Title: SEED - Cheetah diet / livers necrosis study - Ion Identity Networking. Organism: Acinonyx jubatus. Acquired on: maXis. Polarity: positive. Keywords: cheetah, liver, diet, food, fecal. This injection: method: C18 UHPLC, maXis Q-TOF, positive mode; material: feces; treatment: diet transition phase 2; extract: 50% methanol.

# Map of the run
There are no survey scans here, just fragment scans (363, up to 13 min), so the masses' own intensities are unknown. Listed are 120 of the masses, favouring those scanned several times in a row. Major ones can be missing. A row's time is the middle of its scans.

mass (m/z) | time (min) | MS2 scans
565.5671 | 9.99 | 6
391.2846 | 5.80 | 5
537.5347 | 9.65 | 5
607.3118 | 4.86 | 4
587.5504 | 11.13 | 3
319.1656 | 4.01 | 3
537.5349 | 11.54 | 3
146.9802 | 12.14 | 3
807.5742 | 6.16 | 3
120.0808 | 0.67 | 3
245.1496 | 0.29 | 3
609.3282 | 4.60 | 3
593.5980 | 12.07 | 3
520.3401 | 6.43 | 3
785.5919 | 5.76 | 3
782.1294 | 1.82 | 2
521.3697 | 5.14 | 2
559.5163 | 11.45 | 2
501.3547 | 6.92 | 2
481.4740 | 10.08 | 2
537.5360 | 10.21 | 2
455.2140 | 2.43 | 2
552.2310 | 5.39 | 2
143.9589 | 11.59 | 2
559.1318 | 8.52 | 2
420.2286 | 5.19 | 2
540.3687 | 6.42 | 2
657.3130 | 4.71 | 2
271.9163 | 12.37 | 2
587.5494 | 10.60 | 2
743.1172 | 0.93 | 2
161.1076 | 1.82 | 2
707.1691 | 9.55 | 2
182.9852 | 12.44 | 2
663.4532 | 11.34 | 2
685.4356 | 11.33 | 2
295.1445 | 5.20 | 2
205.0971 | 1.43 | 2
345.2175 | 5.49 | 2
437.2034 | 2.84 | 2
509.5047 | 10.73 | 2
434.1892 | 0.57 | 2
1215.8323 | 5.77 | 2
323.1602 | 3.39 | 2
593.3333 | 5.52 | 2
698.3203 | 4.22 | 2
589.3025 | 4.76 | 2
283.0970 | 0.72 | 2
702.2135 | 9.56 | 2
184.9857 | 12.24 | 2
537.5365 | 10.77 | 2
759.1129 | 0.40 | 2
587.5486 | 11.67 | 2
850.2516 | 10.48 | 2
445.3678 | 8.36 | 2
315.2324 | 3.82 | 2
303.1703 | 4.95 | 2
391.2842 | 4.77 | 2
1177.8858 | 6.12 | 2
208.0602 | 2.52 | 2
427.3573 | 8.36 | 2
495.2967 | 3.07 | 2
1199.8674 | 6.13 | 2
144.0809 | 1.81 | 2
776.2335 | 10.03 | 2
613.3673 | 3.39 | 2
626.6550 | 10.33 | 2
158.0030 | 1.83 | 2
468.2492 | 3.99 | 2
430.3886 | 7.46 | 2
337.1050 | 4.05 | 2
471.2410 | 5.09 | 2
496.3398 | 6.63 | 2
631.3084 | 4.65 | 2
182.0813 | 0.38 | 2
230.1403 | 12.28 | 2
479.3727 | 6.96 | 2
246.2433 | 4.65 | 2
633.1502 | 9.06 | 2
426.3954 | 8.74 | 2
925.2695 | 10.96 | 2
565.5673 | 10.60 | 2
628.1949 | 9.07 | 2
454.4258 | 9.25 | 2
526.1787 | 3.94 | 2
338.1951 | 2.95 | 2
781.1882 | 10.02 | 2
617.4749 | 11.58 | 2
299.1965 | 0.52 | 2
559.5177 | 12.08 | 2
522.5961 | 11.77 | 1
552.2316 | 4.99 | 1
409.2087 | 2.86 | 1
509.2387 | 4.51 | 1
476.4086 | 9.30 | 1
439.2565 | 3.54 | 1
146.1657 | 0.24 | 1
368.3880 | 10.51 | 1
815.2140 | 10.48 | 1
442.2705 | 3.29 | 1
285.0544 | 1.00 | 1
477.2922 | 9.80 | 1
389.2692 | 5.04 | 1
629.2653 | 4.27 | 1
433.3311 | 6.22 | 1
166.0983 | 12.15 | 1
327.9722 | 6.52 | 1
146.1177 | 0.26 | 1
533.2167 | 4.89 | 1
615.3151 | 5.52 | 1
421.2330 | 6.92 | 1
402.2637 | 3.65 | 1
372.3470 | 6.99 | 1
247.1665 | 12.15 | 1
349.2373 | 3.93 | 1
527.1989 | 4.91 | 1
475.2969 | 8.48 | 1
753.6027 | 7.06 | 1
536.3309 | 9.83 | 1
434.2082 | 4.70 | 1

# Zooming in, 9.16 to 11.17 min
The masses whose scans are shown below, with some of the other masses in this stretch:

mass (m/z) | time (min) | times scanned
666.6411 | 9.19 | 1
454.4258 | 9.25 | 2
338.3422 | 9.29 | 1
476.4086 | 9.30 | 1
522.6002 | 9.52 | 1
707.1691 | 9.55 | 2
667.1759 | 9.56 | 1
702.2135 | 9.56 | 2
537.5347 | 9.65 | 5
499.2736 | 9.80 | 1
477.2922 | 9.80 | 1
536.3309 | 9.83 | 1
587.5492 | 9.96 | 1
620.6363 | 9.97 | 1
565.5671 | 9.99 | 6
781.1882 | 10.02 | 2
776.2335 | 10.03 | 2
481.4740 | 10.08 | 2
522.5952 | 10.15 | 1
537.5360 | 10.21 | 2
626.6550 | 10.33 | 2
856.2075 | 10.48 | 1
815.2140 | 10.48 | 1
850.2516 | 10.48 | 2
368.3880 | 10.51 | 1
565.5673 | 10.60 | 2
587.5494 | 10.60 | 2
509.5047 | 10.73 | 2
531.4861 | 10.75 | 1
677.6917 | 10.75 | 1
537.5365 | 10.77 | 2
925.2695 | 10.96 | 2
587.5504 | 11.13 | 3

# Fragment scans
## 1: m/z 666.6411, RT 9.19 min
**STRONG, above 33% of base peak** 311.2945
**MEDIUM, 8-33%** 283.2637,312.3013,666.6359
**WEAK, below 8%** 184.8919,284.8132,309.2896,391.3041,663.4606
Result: Tentative composition C42H84NO4+. Estimated probability 0.64.
Peak assignments: 283.2637: C18H35O2+; 311.2945: C20H39O2+; 666.6359: precursor

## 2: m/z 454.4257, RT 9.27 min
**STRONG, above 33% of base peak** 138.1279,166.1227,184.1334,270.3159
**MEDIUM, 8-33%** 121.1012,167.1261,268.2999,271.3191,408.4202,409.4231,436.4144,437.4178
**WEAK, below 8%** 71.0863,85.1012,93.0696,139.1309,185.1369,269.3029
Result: [M+H]+ of C28H55NO3; a weak lead is 10-(octadecylamino)-10-oxodecanoic acid, CCCCCCCCCCCCCCCCCCNC(=O)CCCCCCCCC(=O)O or something close to it. Estimated probability 0.69. Class: Fatty Acyls.
Peak assignments: 85.1012: C6H13+; 93.0696: C7H9+; 121.1012: C9H13+; 138.1279: C9H16N+; 166.1227: C10H16NO+; 184.1334: C10H18NO2+; 268.2999: C18H38N+; 270.3159: C18H40N+; 408.4202: C27H54NO+; 436.4144: C28H54NO2+

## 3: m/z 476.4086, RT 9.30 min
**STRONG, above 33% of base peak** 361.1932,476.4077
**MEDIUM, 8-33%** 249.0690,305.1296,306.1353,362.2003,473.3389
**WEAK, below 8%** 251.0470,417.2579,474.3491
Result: Comes out with scan 2, and together they fit one molecule, C28H55NO3, as [M+H]+ there and [M+Na]+ here. So this ion is probably C28H55NNaO3+.

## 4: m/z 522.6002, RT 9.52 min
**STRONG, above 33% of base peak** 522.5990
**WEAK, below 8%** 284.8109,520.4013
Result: Tentative composition C36H76N+. A better scan would help confirm this.

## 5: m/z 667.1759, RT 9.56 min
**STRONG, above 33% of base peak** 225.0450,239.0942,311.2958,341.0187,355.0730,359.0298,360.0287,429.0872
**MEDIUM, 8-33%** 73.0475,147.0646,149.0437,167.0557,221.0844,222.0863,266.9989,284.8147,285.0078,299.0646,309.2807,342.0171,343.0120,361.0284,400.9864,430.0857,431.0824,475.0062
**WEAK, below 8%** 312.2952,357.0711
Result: Likely siloxane background ion. Estimated probability 0.95.

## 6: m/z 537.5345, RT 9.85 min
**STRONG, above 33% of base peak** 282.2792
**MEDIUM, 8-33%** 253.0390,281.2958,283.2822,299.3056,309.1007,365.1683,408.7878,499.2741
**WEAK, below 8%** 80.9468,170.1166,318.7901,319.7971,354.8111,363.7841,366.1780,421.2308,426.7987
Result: Ion C34H69N2O2+, likely [M+H]+ of C34H68N2O2; structure open. Estimated probability 0.81. Class: Fatty Acyls.
Chance of each structure for C34H68N2O2 [M+H]+: N-[2-(hexadecanoylamino)ethyl]hexadecanamide, CCCCCCCCCCCCCCCC(=O)NCCNC(=O)CCCCCCCCCCCCCCC 0.39; 2-hexyl-N-[2-(2-hexyldecanoylamino)ethyl]decanamide, CCCCCCCCC(CCCCCC)C(=O)NCCNC(=O)C(CCCCCC)CCCCCCCC 0.04; not listed 0.57
Peak assignments: 281.2958: C18H37N2+; 282.2792: C18H36NO+; 299.3056: C18H39N2O+

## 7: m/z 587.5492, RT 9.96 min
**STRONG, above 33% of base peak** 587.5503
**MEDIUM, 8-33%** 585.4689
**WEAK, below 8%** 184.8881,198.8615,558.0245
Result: Ion formula C36H72N2NaO2+; adduct and structure open. This ion alone may not settle the call.

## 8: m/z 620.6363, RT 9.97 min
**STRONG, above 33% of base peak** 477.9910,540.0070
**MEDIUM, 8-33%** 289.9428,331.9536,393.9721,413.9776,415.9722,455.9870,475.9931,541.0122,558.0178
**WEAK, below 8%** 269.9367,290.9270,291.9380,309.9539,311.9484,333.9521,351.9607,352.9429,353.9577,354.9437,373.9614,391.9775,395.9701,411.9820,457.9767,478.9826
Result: Likely inorganic or metal-containing ion. Estimated probability 0.80.

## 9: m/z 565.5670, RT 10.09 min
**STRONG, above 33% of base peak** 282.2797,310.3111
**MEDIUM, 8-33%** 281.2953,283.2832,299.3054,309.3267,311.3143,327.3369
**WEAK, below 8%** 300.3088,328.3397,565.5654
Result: [M+H]+ of C36H72N2O2; probably N-[2-(hexadecanoylamino)ethyl]octadecanamide, CCCCCCCCCCCCCCCCCC(=O)NCCNC(=O)CCCCCCCCCCCCCCC or a near isomer. Estimated probability 0.73. Class: Fatty Acyls.
Peak assignments: 281.2953: C18H37N2+; 282.2797: C18H36NO+; 299.3054: C18H39N2O+; 309.3267: C20H41N2+; 310.3111: C20H40NO+; 327.3369: C20H43N2O+; 565.5654: precursor

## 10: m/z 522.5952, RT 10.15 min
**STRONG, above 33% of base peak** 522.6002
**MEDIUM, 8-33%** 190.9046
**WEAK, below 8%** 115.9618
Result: Tentative composition C36H76N+. A better scan would help confirm this.

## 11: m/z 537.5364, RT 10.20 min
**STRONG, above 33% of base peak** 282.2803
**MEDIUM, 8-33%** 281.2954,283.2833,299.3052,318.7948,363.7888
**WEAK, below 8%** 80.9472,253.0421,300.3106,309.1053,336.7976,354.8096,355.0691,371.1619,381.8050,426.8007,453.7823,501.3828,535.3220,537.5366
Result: [M+H]+ of C34H68N2O2; a weak lead is N-[2-(hexadecanoylamino)ethyl]hexadecanamide, CCCCCCCCCCCCCCCC(=O)NCCNC(=O)CCCCCCCCCCCCCCC or something close to it. Estimated probability 0.65. Class: Fatty Acyls.
Peak assignments: 281.2954: C18H37N2+; 282.2803: C18H36NO+; 299.3052: C18H39N2O+; 537.5366: precursor

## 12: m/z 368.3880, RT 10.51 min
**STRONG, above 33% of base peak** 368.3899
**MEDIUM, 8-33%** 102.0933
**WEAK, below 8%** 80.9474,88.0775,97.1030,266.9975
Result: Tentative composition C24H50NO+. A better scan would help confirm this.

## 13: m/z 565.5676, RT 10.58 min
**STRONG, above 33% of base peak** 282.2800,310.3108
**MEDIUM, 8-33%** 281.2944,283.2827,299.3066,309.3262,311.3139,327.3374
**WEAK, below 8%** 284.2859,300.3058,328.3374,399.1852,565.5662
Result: [M+H]+ of C36H72N2O2; probably N-[2-(hexadecanoylamino)ethyl]octadecanamide, CCCCCCCCCCCCCCCCCC(=O)NCCNC(=O)CCCCCCCCCCCCCCC or a near isomer. Estimated probability 0.73. Class: Fatty Acyls.
Peak assignments: 281.2944: C18H37N2+; 282.2800: C18H36NO+; 299.3066: C18H39N2O+; 309.3262: C20H41N2+; 310.3108: C20H40NO+; 327.3374: C20H43N2O+; 565.5662: precursor

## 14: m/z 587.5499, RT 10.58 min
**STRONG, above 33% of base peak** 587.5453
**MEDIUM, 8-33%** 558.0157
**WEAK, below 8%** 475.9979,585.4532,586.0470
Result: Comes out with scan 13, and the two masses fit one molecule, C36H72N2O2, as [M+H]+ there and [M+Na]+ here. The ion is then C36H72N2NaO2+.

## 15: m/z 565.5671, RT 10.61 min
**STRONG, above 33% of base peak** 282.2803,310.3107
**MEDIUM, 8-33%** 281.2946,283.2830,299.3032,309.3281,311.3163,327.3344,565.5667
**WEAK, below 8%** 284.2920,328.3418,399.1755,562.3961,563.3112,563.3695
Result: Tentative composition C36H73N2O2+. This spectrum alone may not be enough to confirm it. Estimated probability 0.83.
Chance of each structure for C36H72N2O2 [M+H]+: N-[2-(hexadecanoylamino)ethyl]octadecanamide, CCCCCCCCCCCCCCCCCC(=O)NCCNC(=O)CCCCCCCCCCCCCCC 0.11; CCCCCCCCCCCCCCCC(=O)NCCN(CC)C(=O)CCCCCCCCCCCCCCC (in silico) 0.05; not listed 0.84
Peak assignments: 281.2946: C18H37N2+; 282.2803: C18H36NO+; 310.3107: C20H40NO+; 565.5667: precursor

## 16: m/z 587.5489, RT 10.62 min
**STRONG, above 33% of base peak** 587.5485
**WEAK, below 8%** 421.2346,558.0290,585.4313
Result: Appears at about the same time as scan 13, and together they fit one molecule, C36H72N2O2, as [M+H]+ there and [M+Na]+ here. That would make the ion C36H72N2NaO2+.

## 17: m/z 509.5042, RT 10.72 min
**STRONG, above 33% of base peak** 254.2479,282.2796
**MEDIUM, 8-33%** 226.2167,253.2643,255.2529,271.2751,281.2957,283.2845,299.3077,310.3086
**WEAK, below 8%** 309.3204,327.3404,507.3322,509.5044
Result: [M+H]+ of C32H64N2O2; a weak lead is N-[2-(tetradecanoylamino)ethyl]hexadecanamide, CCCCCCCCCCCCCCCC(=O)NCCNC(=O)CCCCCCCCCCCCC or something close to it. Estimated probability 0.50. Class: Fatty Acyls.
Peak assignments: 226.2167: C14H28NO+; 253.2643: C16H33N2+; 254.2479: C16H32NO+; 271.2751: C16H35N2O+; 281.2957: C18H37N2+; 282.2796: C18H36NO+; 509.5044: precursor

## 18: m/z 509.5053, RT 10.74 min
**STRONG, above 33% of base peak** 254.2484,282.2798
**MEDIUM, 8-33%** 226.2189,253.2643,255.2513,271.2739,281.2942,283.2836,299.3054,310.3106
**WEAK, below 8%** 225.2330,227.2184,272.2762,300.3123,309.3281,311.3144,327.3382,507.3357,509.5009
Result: [M+H]+ of C32H64N2O2; a weak lead is N-[2-(tetradecanoylamino)ethyl]hexadecanamide, CCCCCCCCCCCCCCCC(=O)NCCNC(=O)CCCCCCCCCCCCC or something close to it. Estimated probability 0.50. Class: Fatty Acyls.
Peak assignments: 253.2643: C16H33N2+; 254.2484: C16H32NO+; 271.2739: C16H35N2O+; 281.2942: C18H37N2+; 282.2798: C18H36NO+; 299.3054: C18H39N2O+; 310.3106: C20H40NO+; 327.3382: C20H43N2O+; 509.5009: precursor

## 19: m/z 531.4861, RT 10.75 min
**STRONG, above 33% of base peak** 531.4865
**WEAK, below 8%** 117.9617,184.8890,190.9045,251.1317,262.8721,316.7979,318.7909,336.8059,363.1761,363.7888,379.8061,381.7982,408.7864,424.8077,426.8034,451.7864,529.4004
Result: Appears at about the same time as scan 17, and the two masses fit one molecule, C32H64N2O2, as [M+H]+ there and [M+Na]+ here. The ion is then C32H64N2NaO2+.

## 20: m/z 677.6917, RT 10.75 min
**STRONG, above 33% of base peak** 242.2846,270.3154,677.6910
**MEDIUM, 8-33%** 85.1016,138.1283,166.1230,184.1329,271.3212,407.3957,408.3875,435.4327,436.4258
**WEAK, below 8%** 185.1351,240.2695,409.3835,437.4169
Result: Candidate ion formulas, none certain: C44H89N2O2+, score 0.63. If right, neutral C44H88N2O2, [M+H]+. If C44H89N2O2+: fragments: 435.4327 C28H55N2O+, 270.3154 C18H40N+, 242.2846 C16H36N+, 240.2695 C16H34N+, 184.1329 C10H18NO2+, 166.1230 C10H16NO+, 138.1283 C9H16N+, 85.1016 C6H13+.

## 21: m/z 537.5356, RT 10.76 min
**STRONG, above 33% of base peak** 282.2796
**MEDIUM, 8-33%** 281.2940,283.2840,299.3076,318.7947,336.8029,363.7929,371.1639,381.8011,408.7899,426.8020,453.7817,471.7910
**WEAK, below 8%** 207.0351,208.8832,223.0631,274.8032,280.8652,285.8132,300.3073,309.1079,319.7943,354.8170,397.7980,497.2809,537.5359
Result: [M+H]+ of C34H68N2O2; a weak lead is N-[2-(hexadecanoylamino)ethyl]hexadecanamide, CCCCCCCCCCCCCCCC(=O)NCCNC(=O)CCCCCCCCCCCCCCC or something close to it.

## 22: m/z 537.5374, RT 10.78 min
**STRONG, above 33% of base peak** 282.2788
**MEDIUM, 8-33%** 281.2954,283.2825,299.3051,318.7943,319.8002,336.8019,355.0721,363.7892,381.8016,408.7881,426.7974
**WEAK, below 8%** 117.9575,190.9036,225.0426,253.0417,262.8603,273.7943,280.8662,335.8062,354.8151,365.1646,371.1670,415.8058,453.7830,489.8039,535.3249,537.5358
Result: [M+H]+ of C34H68N2O2; a weak lead is N-[2-(hexadecanoylamino)ethyl]hexadecanamide, CCCCCCCCCCCCCCCC(=O)NCCNC(=O)CCCCCCCCCCCCCCC or something close to it. Estimated probability 0.63. Class: Fatty Acyls.
Peak assignments: 281.2954: C18H37N2+; 282.2788: C18H36NO+; 299.3051: C18H39N2O+; 537.5358: precursor

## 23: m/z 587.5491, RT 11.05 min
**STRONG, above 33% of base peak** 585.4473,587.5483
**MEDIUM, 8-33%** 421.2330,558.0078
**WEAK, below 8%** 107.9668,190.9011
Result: Likely inorganic or metal-containing ion. A better scan would help confirm this. Estimated probability 0.78.

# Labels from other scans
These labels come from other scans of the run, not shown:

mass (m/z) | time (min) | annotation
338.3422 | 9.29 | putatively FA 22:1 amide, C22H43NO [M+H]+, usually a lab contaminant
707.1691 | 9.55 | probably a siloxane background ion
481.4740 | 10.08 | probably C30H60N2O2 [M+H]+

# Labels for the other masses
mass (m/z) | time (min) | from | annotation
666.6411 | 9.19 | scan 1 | tentatively C42H84NO4+
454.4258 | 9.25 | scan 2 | tentatively 10-(octadecylamino)-10-oxodecanoic acid or an isomer, C28H55NO3 [M+H]+, usually a lab contaminant
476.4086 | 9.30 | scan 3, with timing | probably [M+Na]+ of the molecule that gives 454.4258 (tentatively 10-(octadecylamino)-10-oxodecanoic acid or an isomer), usually a lab contaminant
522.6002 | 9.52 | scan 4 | tentatively C36H76N+
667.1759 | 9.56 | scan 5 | probably a siloxane background ion
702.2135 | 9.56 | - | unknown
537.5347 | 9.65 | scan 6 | probably C34H68N2O2 [M+H]+
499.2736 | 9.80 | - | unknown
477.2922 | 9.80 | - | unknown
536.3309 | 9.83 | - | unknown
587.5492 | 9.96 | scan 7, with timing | probably [M+Na]+ of the molecule that gives 565.5671 (likely N-[2-(hexadecanoylamino)ethyl]octadecanamide or an isomer), usually a lab contaminant
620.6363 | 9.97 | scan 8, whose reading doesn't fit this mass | unknown
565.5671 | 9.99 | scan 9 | likely N-[2-(hexadecanoylamino)ethyl]octadecanamide or an isomer, C36H72N2O2 [M+H]+, usually a lab contaminant
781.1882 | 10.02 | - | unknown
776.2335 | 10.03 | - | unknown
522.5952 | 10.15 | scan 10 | tentatively C36H76N+
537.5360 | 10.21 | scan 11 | tentatively N-[2-(hexadecanoylamino)ethyl]hexadecanamide or an isomer, C34H68N2O2 [M+H]+, usually a lab contaminant
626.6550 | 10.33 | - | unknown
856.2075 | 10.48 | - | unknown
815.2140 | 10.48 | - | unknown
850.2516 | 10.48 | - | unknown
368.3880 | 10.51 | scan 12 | tentatively C24H50NO+
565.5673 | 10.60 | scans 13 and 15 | likely N-[2-(hexadecanoylamino)ethyl]octadecanamide or an isomer, C36H72N2O2 [M+H]+, usually a lab contaminant
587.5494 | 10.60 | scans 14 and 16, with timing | probably [M+Na]+ of the molecule that gives 565.5673 (likely N-[2-(hexadecanoylamino)ethyl]octadecanamide or an isomer), usually a lab contaminant
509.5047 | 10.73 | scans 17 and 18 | tentatively N-[2-(tetradecanoylamino)ethyl]hexadecanamide or an isomer, C32H64N2O2 [M+H]+, usually a lab contaminant
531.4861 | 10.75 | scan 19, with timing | probably [M+Na]+ of the molecule that gives 509.5047 (C32H64N2O2), usually a lab contaminant
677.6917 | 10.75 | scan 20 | unknown
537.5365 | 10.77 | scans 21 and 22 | tentatively N-[2-(hexadecanoylamino)ethyl]hexadecanamide or an isomer, C34H68N2O2 [M+H]+, usually a lab contaminant
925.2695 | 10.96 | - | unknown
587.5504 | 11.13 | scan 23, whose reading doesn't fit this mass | unknown

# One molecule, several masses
- At 9.25 min, 2 masses probably come from one molecule, tentatively 10-(octadecylamino)-10-oxodecanoic acid or an isomer (C28H55NO3), usually a lab contaminant: 454.4258 [M+H]+ and 476.4086 [M+Na]+.
- At 9.99 min, 2 masses probably come from one molecule, likely N-[2-(hexadecanoylamino)ethyl]octadecanamide or an isomer (C36H72N2O2), usually a lab contaminant: 565.5671 [M+H]+ and 587.5492 [M+Na]+.
- At 10.60 min, 2 masses probably come from one molecule, likely N-[2-(hexadecanoylamino)ethyl]octadecanamide or an isomer (C36H72N2O2), usually a lab contaminant: 565.5673 [M+H]+ and 587.5494 [M+Na]+.
- At 10.73 min, 2 masses probably come from one molecule, tentatively N-[2-(tetradecanoylamino)ethyl]hexadecanamide or an isomer (C32H64N2O2), usually a lab contaminant: 509.5047 [M+H]+ and 531.4861 [M+Na]+.